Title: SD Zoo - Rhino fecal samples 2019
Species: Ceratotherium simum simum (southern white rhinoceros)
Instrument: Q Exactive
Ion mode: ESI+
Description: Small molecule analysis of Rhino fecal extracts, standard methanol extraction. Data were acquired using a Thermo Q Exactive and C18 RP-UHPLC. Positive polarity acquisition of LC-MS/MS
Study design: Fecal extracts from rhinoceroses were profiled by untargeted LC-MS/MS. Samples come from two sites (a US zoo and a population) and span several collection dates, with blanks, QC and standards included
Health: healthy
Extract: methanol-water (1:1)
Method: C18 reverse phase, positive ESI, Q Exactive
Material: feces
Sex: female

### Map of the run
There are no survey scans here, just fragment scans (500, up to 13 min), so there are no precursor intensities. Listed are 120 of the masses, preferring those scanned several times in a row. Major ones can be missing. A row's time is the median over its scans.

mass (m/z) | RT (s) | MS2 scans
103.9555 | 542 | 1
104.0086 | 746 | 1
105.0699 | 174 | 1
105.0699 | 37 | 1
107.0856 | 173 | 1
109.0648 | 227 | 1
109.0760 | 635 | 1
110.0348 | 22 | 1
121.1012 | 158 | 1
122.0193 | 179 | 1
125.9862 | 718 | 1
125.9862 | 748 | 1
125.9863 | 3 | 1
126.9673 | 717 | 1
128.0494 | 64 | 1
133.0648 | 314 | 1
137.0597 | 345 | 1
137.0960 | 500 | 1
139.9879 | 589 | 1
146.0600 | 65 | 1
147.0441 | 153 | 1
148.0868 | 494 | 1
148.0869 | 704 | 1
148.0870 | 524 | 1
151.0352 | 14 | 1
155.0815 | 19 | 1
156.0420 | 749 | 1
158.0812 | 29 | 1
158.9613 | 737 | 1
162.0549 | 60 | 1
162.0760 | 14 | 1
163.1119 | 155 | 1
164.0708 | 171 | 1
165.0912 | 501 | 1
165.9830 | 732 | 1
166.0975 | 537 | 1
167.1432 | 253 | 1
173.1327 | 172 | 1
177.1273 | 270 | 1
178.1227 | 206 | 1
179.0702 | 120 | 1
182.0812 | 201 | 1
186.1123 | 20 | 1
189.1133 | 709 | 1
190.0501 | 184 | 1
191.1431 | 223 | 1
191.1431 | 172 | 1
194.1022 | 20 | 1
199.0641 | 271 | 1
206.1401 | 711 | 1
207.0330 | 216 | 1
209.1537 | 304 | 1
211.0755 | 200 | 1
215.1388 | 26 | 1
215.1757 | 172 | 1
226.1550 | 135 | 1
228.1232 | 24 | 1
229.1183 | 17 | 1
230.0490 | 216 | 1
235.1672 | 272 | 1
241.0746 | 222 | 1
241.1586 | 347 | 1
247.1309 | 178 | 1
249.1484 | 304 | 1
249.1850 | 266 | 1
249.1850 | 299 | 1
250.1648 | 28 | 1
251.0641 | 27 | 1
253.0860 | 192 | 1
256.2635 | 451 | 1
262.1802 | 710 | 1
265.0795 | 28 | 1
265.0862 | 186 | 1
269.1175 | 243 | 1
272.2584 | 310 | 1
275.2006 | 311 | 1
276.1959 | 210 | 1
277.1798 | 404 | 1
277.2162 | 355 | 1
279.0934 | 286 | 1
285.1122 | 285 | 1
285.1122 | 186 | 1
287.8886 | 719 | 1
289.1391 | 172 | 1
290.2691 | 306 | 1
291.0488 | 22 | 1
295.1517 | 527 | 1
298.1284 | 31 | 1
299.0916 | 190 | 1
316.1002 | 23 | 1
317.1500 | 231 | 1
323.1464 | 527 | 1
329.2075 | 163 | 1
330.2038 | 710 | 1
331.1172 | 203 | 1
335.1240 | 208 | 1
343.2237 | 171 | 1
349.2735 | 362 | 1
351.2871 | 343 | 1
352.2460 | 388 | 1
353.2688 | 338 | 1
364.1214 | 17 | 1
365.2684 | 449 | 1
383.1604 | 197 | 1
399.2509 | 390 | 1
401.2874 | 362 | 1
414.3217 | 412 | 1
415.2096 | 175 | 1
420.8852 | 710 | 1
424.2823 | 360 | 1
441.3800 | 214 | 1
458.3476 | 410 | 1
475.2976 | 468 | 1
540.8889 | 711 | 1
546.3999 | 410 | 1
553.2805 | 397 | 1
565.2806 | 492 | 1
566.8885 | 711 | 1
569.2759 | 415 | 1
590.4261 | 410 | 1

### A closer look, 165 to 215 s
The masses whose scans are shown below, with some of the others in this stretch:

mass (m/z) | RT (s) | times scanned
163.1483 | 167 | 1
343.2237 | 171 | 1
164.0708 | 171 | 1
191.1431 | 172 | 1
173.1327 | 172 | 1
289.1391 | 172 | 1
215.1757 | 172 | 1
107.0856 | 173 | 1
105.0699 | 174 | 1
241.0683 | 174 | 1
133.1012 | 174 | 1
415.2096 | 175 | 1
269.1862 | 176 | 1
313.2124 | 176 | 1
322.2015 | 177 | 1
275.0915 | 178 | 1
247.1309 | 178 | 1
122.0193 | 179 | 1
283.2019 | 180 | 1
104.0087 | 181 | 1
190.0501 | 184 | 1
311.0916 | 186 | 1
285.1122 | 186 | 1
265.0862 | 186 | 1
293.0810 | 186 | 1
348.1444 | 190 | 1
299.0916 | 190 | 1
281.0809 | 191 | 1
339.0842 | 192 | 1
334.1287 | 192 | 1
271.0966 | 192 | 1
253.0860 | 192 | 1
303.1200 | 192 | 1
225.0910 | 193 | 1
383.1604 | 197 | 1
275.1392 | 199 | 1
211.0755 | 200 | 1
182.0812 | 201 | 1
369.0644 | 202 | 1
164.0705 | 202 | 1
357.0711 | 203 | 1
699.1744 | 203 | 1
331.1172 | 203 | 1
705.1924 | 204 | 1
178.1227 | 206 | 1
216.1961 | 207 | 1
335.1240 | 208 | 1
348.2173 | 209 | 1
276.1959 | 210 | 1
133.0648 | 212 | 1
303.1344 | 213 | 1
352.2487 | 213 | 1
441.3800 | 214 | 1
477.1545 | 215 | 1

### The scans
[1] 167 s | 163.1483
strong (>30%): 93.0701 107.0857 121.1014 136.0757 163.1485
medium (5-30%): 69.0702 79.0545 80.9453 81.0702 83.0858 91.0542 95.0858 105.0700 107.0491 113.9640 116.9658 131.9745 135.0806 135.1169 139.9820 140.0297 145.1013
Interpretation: Composition C12H19+; not identified further. (p = 0.99).
Assigned peaks: 163.1485 C12H19+ precursor | 135.1169 C10H15+ (loss of C2H4) | 121.1014 C9H13+ (loss of C3H6) | 107.0857 C8H11+ (loss of C4H8) | 105.0700 C8H9+ (loss of C4H10) | 95.0858 C7H11+ (loss of C5H8) | 93.0701 C7H9+ (loss of C5H10) | 91.0542 C7H7+ (loss of C5H12) | 83.0858 C6H11+ (loss of C6H8) | 81.0702 C6H9+ (loss of C6H10) | 79.0545 C6H7+ (loss of C6H12) | 69.0702 C5H9+ (loss of C7H10)

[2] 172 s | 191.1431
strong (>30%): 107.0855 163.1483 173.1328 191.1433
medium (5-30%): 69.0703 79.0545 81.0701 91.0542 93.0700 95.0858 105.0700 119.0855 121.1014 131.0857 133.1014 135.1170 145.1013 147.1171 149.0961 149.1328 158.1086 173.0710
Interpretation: Composition C13H19O+; not identified further. (p = 1.00).
Assigned peaks: 191.1433 C13H19O+ precursor | 173.1328 C13H17+ (loss of H2O) | 163.1483 C12H19+ (loss of CO) | 158.1086 C12H14+• | 149.1328 C11H17+ (loss of C2H2O) | 149.0961 C10H13O+ (loss of C3H6) | 147.1171 C11H15+ (loss of C2H4O) | 145.1013 C11H13+ (loss of C2H6O) | 135.1170 C10H15+ (loss of C3H4O) | 133.1014 C10H13+ (loss of C3H6O) | 131.0857 C10H11+ (loss of C3H8O) | 121.1014 C9H13+ (loss of C4H6O) | 119.0855 C9H11+ (loss of C4H8O) | 107.0855 C8H11+ (loss of C5H8O) | 105.0700 C8H9+ (loss of C5H10O) | 95.0858 C7H11+ (loss of C6H8O) | 93.0700 C7H9+ (loss of C6H10O) | 91.0542 C7H7+ (loss of C6H12O) | 81.0701 C6H9+ (loss of C7H10O) | 79.0545 C6H7+ (loss of C7H12O) | 69.0703 C5H9+ (loss of C8H10O)

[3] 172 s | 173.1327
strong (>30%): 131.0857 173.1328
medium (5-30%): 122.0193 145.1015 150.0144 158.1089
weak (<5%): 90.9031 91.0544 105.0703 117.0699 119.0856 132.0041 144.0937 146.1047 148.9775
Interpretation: Composition C13H17+; not identified further. (p = 1.00).
Candidates, with the chance of each: 4,6,7-trimethyl-1,2,3,4-tetrahydronaphthalen-1-ol, Cc1cc2c(cc1C)C(O)CCC2C as [M+H-H2O]+, p=10% | 2,2,4,7-tetramethyl-1,3-dihydroinden-1-ol, Cc1ccc(C)c2c1CC(C)(C)C2O as [M+H-H2O]+, p=4% | 1,1,6-Trimethyl-1,2-dihydronaphthalene, Cc1ccc2c(c1)C=CCC2(C)C as [M+H]+, p=3% | other, p=83%
Assigned peaks: 173.1328 C13H17+ precursor | 158.1089 C12H14+• | 145.1015 C11H13+ (loss of C2H4) | 131.0857 C10H11+ (loss of C3H6) | 119.0856 C9H11+ (loss of C4H6) | 117.0699 C9H9+ (loss of C4H8) | 105.0703 C8H9+ (loss of C5H8) | 91.0544 C7H7+ (loss of C6H10)

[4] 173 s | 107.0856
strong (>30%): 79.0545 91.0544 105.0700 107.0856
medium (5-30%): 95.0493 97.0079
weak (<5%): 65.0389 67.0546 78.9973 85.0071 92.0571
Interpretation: Composition C8H11+; not identified further. (p = 1.00).
Assigned peaks: 107.0856 C8H11+ precursor | 91.0544 C7H7+ (loss of CH4) | 79.0545 C6H7+ (loss of C2H4) | 65.0389 C5H5+ (loss of C3H6)

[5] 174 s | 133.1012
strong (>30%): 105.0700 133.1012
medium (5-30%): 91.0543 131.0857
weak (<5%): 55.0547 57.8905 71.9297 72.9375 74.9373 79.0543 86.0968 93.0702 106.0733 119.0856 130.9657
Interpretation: Composition C10H13+; not identified further. (p = 1.00).
Assigned peaks: 133.1012 C10H13+ precursor | 105.0700 C8H9+ (loss of C2H4) | 93.0702 C7H9+ (loss of C3H4) | 91.0543 C7H7+ (loss of C3H6)

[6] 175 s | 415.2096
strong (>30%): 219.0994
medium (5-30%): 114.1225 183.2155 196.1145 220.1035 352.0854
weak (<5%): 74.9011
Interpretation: Ion formula probably C22H32NaO6+. (p = 0.74).
Assigned peaks: 219.0994 C11H16NaO3+ (loss of C11H16O3)

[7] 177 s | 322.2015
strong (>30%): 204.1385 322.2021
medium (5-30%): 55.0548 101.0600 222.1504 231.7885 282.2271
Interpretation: Composition C18H28NO4+; not identified further. (p = 1.00).
Assigned peaks: 322.2021 C18H28NO4+ precursor | 204.1385 C13H18NO+ (loss of C5H10O3) | 101.0600 C5H9O2+ | 55.0548 C4H7+

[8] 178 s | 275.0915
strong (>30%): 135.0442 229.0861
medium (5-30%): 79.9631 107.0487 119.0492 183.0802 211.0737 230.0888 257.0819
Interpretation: C15H15O5+; most likely C15H14O5 as [M+H]+. No structure assigned. (p = 0.97). Likely class: Stilbenes.
Assigned peaks: 257.0819 C15H13O4+ (loss of H2O) | 229.0861 C14H13O3+ (loss of CH2O2) | 183.0802 C13H11O+ (loss of C2H4O4) | 135.0442 C8H7O2+ (loss of C7H8O3) | 119.0492 C8H7O+ (loss of C7H8O4) | 107.0487 C7H7O+ (loss of C8H8O4)

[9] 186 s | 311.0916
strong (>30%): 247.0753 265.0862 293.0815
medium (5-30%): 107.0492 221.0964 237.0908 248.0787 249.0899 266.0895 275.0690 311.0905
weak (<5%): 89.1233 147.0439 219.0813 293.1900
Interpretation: Composition C18H15O5+; not identified further. (p = 1.00).
Assigned peaks: 311.0905 C18H15O5+ precursor | 293.0815 C18H13O4+ (loss of H2O) | 265.0862 C17H13O3+ (loss of CH2O2) | 247.0753 C17H11O2+ (loss of CH2O2 + H2O) | 237.0908 C16H13O2+ (loss of C2H2O3) | 221.0964 C16H13O+ (loss of C2H2O4) | 147.0439 C9H7O2+ (loss of C9H8O3) | 107.0492 C7H7O+

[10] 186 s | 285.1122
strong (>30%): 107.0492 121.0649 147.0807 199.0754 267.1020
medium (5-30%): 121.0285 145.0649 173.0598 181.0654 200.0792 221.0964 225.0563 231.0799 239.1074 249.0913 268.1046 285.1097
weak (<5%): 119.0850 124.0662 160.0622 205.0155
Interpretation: C17H17O4+; most likely C17H16O4 as [M+H]+. No structure assigned. (p = 0.96).
Assigned peaks: 285.1097 C17H17O4+ precursor | 267.1020 C17H15O3+ (loss of H2O) | 249.0913 C17H13O2+ (loss of 2 H2O) | 239.1074 C16H15O2+ (loss of CH2O2) | 231.0799 C17H11O+ (loss of 3 H2O) | 221.0964 C16H13O+ (loss of CH2O2 + H2O) | 199.0754 C13H11O2+ (loss of C4H6O2) | 181.0654 C13H9O+ (loss of C4H8O3) | 173.0598 C11H9O2+ (loss of C6H8O2) | 147.0807 C10H11O+ (loss of C7H6O3) | 145.0649 C10H9O+ (loss of C7H8O3) | 121.0649 C8H9O+ (loss of C9H8O3) | 121.0285 C7H5O2+ (loss of C10H12O2) | 119.0850 C9H11+ (loss of C8H6O4) | 107.0492 C7H7O+ (loss of C10H10O3)

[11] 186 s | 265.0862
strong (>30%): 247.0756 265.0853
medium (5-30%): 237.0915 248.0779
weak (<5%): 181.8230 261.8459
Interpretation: Composition C17H13O3+; not identified further. (p = 1.00).
Assigned peaks: 265.0853 C17H13O3+ precursor | 247.0756 C17H11O2+ (loss of H2O) | 237.0915 C16H13O2+ (loss of CO)

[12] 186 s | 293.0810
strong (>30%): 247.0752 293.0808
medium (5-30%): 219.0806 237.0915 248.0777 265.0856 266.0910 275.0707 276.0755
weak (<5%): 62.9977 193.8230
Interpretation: Composition C18H13O4+; not identified further. (p = 1.00).
Assigned peaks: 293.0808 C18H13O4+ precursor | 275.0707 C18H11O3+ (loss of H2O) | 265.0856 C17H13O3+ (loss of CO) | 247.0752 C17H11O2+ (loss of CH2O2) | 237.0915 C16H13O2+ (loss of C2O2) | 219.0806 C16H11O+ (loss of C2H2O3)

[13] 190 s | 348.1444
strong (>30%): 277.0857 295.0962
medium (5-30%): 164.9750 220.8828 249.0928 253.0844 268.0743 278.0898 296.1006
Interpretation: C18H22NO6+; most likely C18H18O6 as [M+NH4]+. No structure assigned. (p = 0.96).
Candidates for C18H18O6 [M+NH4]+, with the chance of each: O=C(O)CCc1ccc(Oc2cc(CCC(=O)O)ccc2O)cc1, p=9% | O=C(O)CCc1ccc(O)c(-c2cc(CCC(=O)O)ccc2O)c1, p=8% | O=C(O)CC(c1cccc(O)c1)C(CC(=O)O)c1cccc(O)c1 (in silico), p=3% | other, p=80%
Assigned peaks: 295.0962 C18H15O4+ (loss of 2 H2O + NH3) | 277.0857 C18H13O3+

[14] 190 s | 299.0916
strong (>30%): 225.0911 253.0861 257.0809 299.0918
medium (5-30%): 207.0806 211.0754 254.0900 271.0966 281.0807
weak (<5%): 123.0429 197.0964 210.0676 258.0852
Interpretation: Composition C17H15O5+; not identified further. (p = 1.00).
Assigned peaks: 299.0918 C17H15O5+ precursor | 281.0807 C17H13O4+ (loss of H2O) | 271.0966 C16H15O4+ (loss of CO) | 257.0809 C15H13O4+ (loss of C2H2O) | 253.0861 C16H13O3+ (loss of CH2O2) | 225.0911 C15H13O2+ (loss of C2H2O3) | 211.0754 C14H11O2+ (loss of C3H4O3) | 207.0806 C15H11O+ (loss of C2H4O4)

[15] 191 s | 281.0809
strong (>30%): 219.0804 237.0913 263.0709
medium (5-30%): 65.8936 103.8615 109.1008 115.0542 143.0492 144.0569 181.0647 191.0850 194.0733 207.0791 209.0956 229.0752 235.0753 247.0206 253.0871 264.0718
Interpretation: Composition C17H13O4+; not identified further. (p = 1.00). Likely class: Naphthalenes.
Assigned peaks: 263.0709 C17H11O3+ (loss of H2O) | 253.0871 C16H13O3+ (loss of CO) | 237.0913 C16H13O2+ (loss of CO2) | 235.0753 C16H11O2+ (loss of CH2O2) | 219.0804 C16H11O+ (loss of CH2O3) | 209.0956 C15H13O+ (loss of C2O3) | 191.0850 C15H11+ (loss of C2H2O4) | 181.0647 C13H9O+ (loss of C4H4O3) | 144.0569 C10H8O+• | 143.0492 C10H7O+ (loss of C7H6O3) | 115.0542 C9H7+ (loss of C8H6O4)

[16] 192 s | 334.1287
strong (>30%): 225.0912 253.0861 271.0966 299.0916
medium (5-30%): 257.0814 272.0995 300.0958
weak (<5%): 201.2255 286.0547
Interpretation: Composition C17H20NO6+; not identified further. (p = 1.00).
Assigned peaks: 299.0916 C17H15O5+ (loss of H2O + NH3) | 271.0966 C16H15O4+ (loss of CH5NO2) | 257.0814 C15H13O4+ (loss of C2H7NO2) | 253.0861 C16H13O3+ | 225.0912 C15H13O2+ (loss of C2H7NO4)

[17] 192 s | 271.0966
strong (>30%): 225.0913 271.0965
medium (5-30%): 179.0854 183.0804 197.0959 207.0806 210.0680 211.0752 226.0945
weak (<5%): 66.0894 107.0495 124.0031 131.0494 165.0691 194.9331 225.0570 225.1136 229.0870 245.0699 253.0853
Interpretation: Composition C16H15O4+; not identified further. (p = 1.00).
Assigned peaks: 271.0965 C16H15O4+ precursor | 253.0853 C16H13O3+ (loss of H2O) | 229.0870 C14H13O3+ (loss of C2H2O) | 225.0913 C15H13O2+ (loss of CH2O2) | 211.0752 C14H11O2+ (loss of C2H4O2) | 210.0680 C14H10O2+• | 207.0806 C15H11O+ (loss of CH2O2 + H2O) | 197.0959 C14H13O+ (loss of C2H2O3) | 183.0804 C13H11O+ (loss of C3H4O3) | 179.0854 C14H11+ (loss of C2H4O4) | 165.0691 C13H9+ (loss of C3H6O4) | 131.0494 C9H7O+ (loss of C7H8O3)

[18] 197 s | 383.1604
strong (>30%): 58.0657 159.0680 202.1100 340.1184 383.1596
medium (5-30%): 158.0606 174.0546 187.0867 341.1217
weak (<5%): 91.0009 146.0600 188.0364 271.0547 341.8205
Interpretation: C21H23N2O5+ fits the precursor's mass; [M+H]+ of C21H22N2O5. Structure not assigned.
Assigned peaks: 383.1596 C21H23N2O5+ precursor | 340.1184 C19H18NO5+ (loss of C2H5N) | 202.1100 C12H14N2O+• | 187.0867 C11H11N2O+ (loss of C10H12O4) | 174.0546 C10H8NO2+ | 159.0680 C10H9NO+• | 158.0606 C10H8NO+ | 146.0600 C9H8NO+ | 58.0657 C3H8N+

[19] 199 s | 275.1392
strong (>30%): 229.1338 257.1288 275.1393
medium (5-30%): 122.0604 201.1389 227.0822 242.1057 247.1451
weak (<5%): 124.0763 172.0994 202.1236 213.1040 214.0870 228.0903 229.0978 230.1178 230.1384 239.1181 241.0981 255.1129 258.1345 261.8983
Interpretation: C15H19N2O3+; most likely C15H18N2O3 as [M+H]+. No structure assigned. (p = 0.95).
Assigned peaks: 275.1393 C15H19N2O3+ precursor | 257.1288 C15H17N2O2+ (loss of H2O) | 247.1451 C14H19N2O2+ (loss of CO) | 242.1057 C14H14N2O2+• | 241.0981 C14H13N2O2+ | 239.1181 C15H15N2O+ (loss of 2 H2O) | 230.1178 C14H16NO2+ (loss of CH3NO) | 229.1338 C14H17N2O+ (loss of CH2O2) | 229.0978 C13H13N2O2+ (loss of C2H6O) | 227.0822 C13H11N2O2+ | 214.0870 C13H12NO2+ (loss of C2H7NO) | 202.1236 C13H16NO+ (loss of C2H3NO2) | 201.1389 C13H17N2+ (loss of C2H2O3) | 124.0763 C7H10NO+ (loss of C8H9NO2) | 122.0604 C7H8NO+ (loss of C8H11NO2)

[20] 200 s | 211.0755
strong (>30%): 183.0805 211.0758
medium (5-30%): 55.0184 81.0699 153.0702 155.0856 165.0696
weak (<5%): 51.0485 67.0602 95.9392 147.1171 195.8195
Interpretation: Composition C14H11O2+; not identified further. (p = 1.00).
Assigned peaks: 211.0758 C14H11O2+ precursor | 183.0805 C13H11O+ (loss of CO) | 165.0696 C13H9+ (loss of CH2O2) | 155.0856 C12H11+ (loss of C2O2) | 153.0702 C12H9+ (loss of C2H2O2) | 55.0184 C3H3O+ (loss of C11H8O)

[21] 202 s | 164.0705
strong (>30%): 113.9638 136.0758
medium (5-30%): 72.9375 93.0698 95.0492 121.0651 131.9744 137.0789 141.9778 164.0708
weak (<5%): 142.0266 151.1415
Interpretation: Composition C9H10NO2+; not identified further. (p = 0.98).
Candidates for C9H11NO3 [M+H-H2O]+, with the chance of each: Tyrosine, NC(Cc1ccc(O)cc1)C(=O)O, p=15% | 2-(2-imino-6-oxocyclohexylidene)propanoic acid, CC(C(=O)O)=C1C(=N)CCCC1=O, p=5% | CC(=O)c1c(CO)cnc(C)c1O, p=4% | 3-Hydroxyphenylalanine, NC(Cc1cccc(O)c1)C(=O)O, p=3% | other, p=73%
Assigned peaks: 164.0708 C9H10NO2+ precursor | 136.0758 C8H10NO+ (loss of CO) | 121.0651 C8H9O+ (loss of HNCO) | 95.0492 C6H7O+ (loss of C3H3NO) | 93.0698 C7H9+ (loss of C2HNO2)

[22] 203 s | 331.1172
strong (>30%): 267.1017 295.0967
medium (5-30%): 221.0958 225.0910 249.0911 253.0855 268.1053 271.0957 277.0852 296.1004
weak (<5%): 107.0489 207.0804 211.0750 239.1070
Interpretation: C18H19O6+; most likely C18H18O6 as [M+H]+. No structure assigned. (p = 0.91).
Candidates for C18H18O6 [M+H]+, with the chance of each: O=C(O)CCc1ccc(O)c(-c2cc(CCC(=O)O)ccc2O)c1, p=26% | O=C(O)CCc1ccc(Oc2cc(CCC(=O)O)ccc2O)cc1, p=8% | other, p=66%
Assigned peaks: 295.0967 C18H15O4+ (loss of 2 H2O) | 277.0852 C18H13O3+ (loss of 3 H2O) | 271.0957 C16H15O4+ (loss of C2H4O2) | 267.1017 C17H15O3+ (loss of CH2O2 + H2O) | 253.0855 C16H13O3+ (loss of C2H6O3) | 249.0911 C17H13O2+ | 225.0910 C15H13O2+ (loss of C3H6O4) | 221.0958 C16H13O+ (loss of C2H6O5) | 207.0804 C15H11O+ (loss of C3H8O5) | 107.0489 C7H7O+

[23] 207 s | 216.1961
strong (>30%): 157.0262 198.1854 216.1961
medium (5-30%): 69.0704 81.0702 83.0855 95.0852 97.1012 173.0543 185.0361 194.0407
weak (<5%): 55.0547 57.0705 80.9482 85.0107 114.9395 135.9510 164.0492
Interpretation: Ion formula probably C12H26NO2+. (p = 0.73).
Assigned peaks: 216.1961 C12H26NO2+ precursor | 198.1854 C12H24NO+ (loss of H2O) | 97.1012 C7H13+ (loss of C5H13NO2) | 95.0852 C7H11+ | 83.0855 C6H11+ (loss of C6H15NO2) | 81.0702 C6H9+ | 69.0704 C5H9+ (loss of C7H17NO2) | 55.0547 C4H7+ (loss of C8H19NO2)

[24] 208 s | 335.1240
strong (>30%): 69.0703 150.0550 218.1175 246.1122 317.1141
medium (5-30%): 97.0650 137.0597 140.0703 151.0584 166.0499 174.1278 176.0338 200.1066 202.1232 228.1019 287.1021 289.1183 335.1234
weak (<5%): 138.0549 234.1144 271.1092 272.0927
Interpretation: Composition C16H19N2O6+; not identified further. (p = 0.95).
Assigned peaks: 335.1234 C16H19N2O6+ precursor | 317.1141 C16H17N2O5+ (loss of H2O) | 289.1183 C15H17N2O4+ (loss of CH2O2) | 287.1021 C15H15N2O4+ (loss of CH4O2) | 272.0927 C15H14NO4+ (loss of CH5NO2) | 246.1122 C14H16NO3+ (loss of C2H3NO3) | 228.1019 C14H14NO2+ (loss of C2H5NO4) | 218.1175 C13H16NO2+ (loss of C3H3NO4) | 202.1232 C13H16NO+ (loss of C3H3NO5) | 200.1066 C13H14NO+ (loss of C3H5NO5) | 176.0338 C9H6NO3+ (loss of C7H13NO3) | 174.1278 C12H16N+ (loss of C4H3NO6) | 166.0499 C8H8NO3+ (loss of C8H11NO3) | 150.0550 C8H8NO2+ (loss of C8H11NO4) | 140.0703 C7H10NO2+ (loss of C9H9NO4) | 138.0549 C7H8NO2+ (loss of C9H11NO4) | 137.0597 C8H9O2+ (loss of C8H10N2O4) | 97.0650 C6H9O+ | 69.0703 C5H9+

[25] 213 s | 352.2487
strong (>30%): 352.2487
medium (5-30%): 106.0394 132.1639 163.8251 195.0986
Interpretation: Ion formula probably C20H34NO4+. This scan alone may not settle the call.

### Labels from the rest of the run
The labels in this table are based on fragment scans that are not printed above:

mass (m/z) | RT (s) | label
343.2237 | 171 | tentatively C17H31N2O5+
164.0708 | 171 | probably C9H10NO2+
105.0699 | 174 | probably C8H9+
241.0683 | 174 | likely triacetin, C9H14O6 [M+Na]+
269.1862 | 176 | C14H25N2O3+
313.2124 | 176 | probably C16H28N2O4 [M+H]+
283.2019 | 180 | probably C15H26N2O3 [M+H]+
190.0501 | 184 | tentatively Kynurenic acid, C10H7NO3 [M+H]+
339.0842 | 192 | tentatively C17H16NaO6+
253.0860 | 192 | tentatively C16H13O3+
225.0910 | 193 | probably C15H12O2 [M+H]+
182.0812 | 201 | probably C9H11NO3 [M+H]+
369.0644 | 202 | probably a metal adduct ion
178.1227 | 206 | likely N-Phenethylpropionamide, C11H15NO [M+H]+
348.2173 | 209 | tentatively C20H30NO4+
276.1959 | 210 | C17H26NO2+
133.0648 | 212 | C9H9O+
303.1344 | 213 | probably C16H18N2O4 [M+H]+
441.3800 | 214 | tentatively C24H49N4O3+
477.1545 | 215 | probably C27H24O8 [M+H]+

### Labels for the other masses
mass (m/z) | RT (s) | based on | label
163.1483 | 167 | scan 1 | C12H19+
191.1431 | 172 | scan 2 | C13H19O+
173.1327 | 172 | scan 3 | C13H17+
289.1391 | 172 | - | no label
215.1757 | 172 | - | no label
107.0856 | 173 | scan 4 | C8H11+
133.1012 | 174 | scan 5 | C10H13+
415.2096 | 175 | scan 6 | tentatively C22H32NaO6+
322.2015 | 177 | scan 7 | C18H28NO4+
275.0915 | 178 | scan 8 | probably C15H14O5 [M+H]+
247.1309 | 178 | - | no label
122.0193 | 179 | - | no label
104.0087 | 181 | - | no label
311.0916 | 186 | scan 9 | C18H15O5+
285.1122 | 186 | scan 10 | probably C17H16O4 [M+H]+
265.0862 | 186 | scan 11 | C17H13O3+
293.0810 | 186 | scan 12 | C18H13O4+
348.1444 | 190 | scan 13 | probably C18H18O6 [M+NH4]+
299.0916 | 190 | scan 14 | C17H15O5+
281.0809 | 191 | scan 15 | C17H13O4+
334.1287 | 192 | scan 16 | C17H20NO6+
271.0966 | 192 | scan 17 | C16H15O4+
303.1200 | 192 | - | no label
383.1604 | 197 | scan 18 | probably C21H22N2O5 [M+H]+
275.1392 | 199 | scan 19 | probably C15H18N2O3 [M+H]+
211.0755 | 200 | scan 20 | C14H11O2+
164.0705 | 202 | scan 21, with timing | probably [M+H-H2O]+ of the molecule that gives 182.0812 (C9H11NO3)
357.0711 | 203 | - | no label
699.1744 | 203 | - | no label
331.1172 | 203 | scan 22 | probably C18H18O6 [M+H]+
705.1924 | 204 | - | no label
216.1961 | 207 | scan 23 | tentatively C12H26NO2+
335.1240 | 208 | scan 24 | C16H19N2O6+
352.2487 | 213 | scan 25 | tentatively C20H34NO4+

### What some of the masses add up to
- At 201 s, 2 masses probably come from one molecule, C9H11NO3: 182.0812 [M+H]+ and 164.0705 [M+H-H2O]+.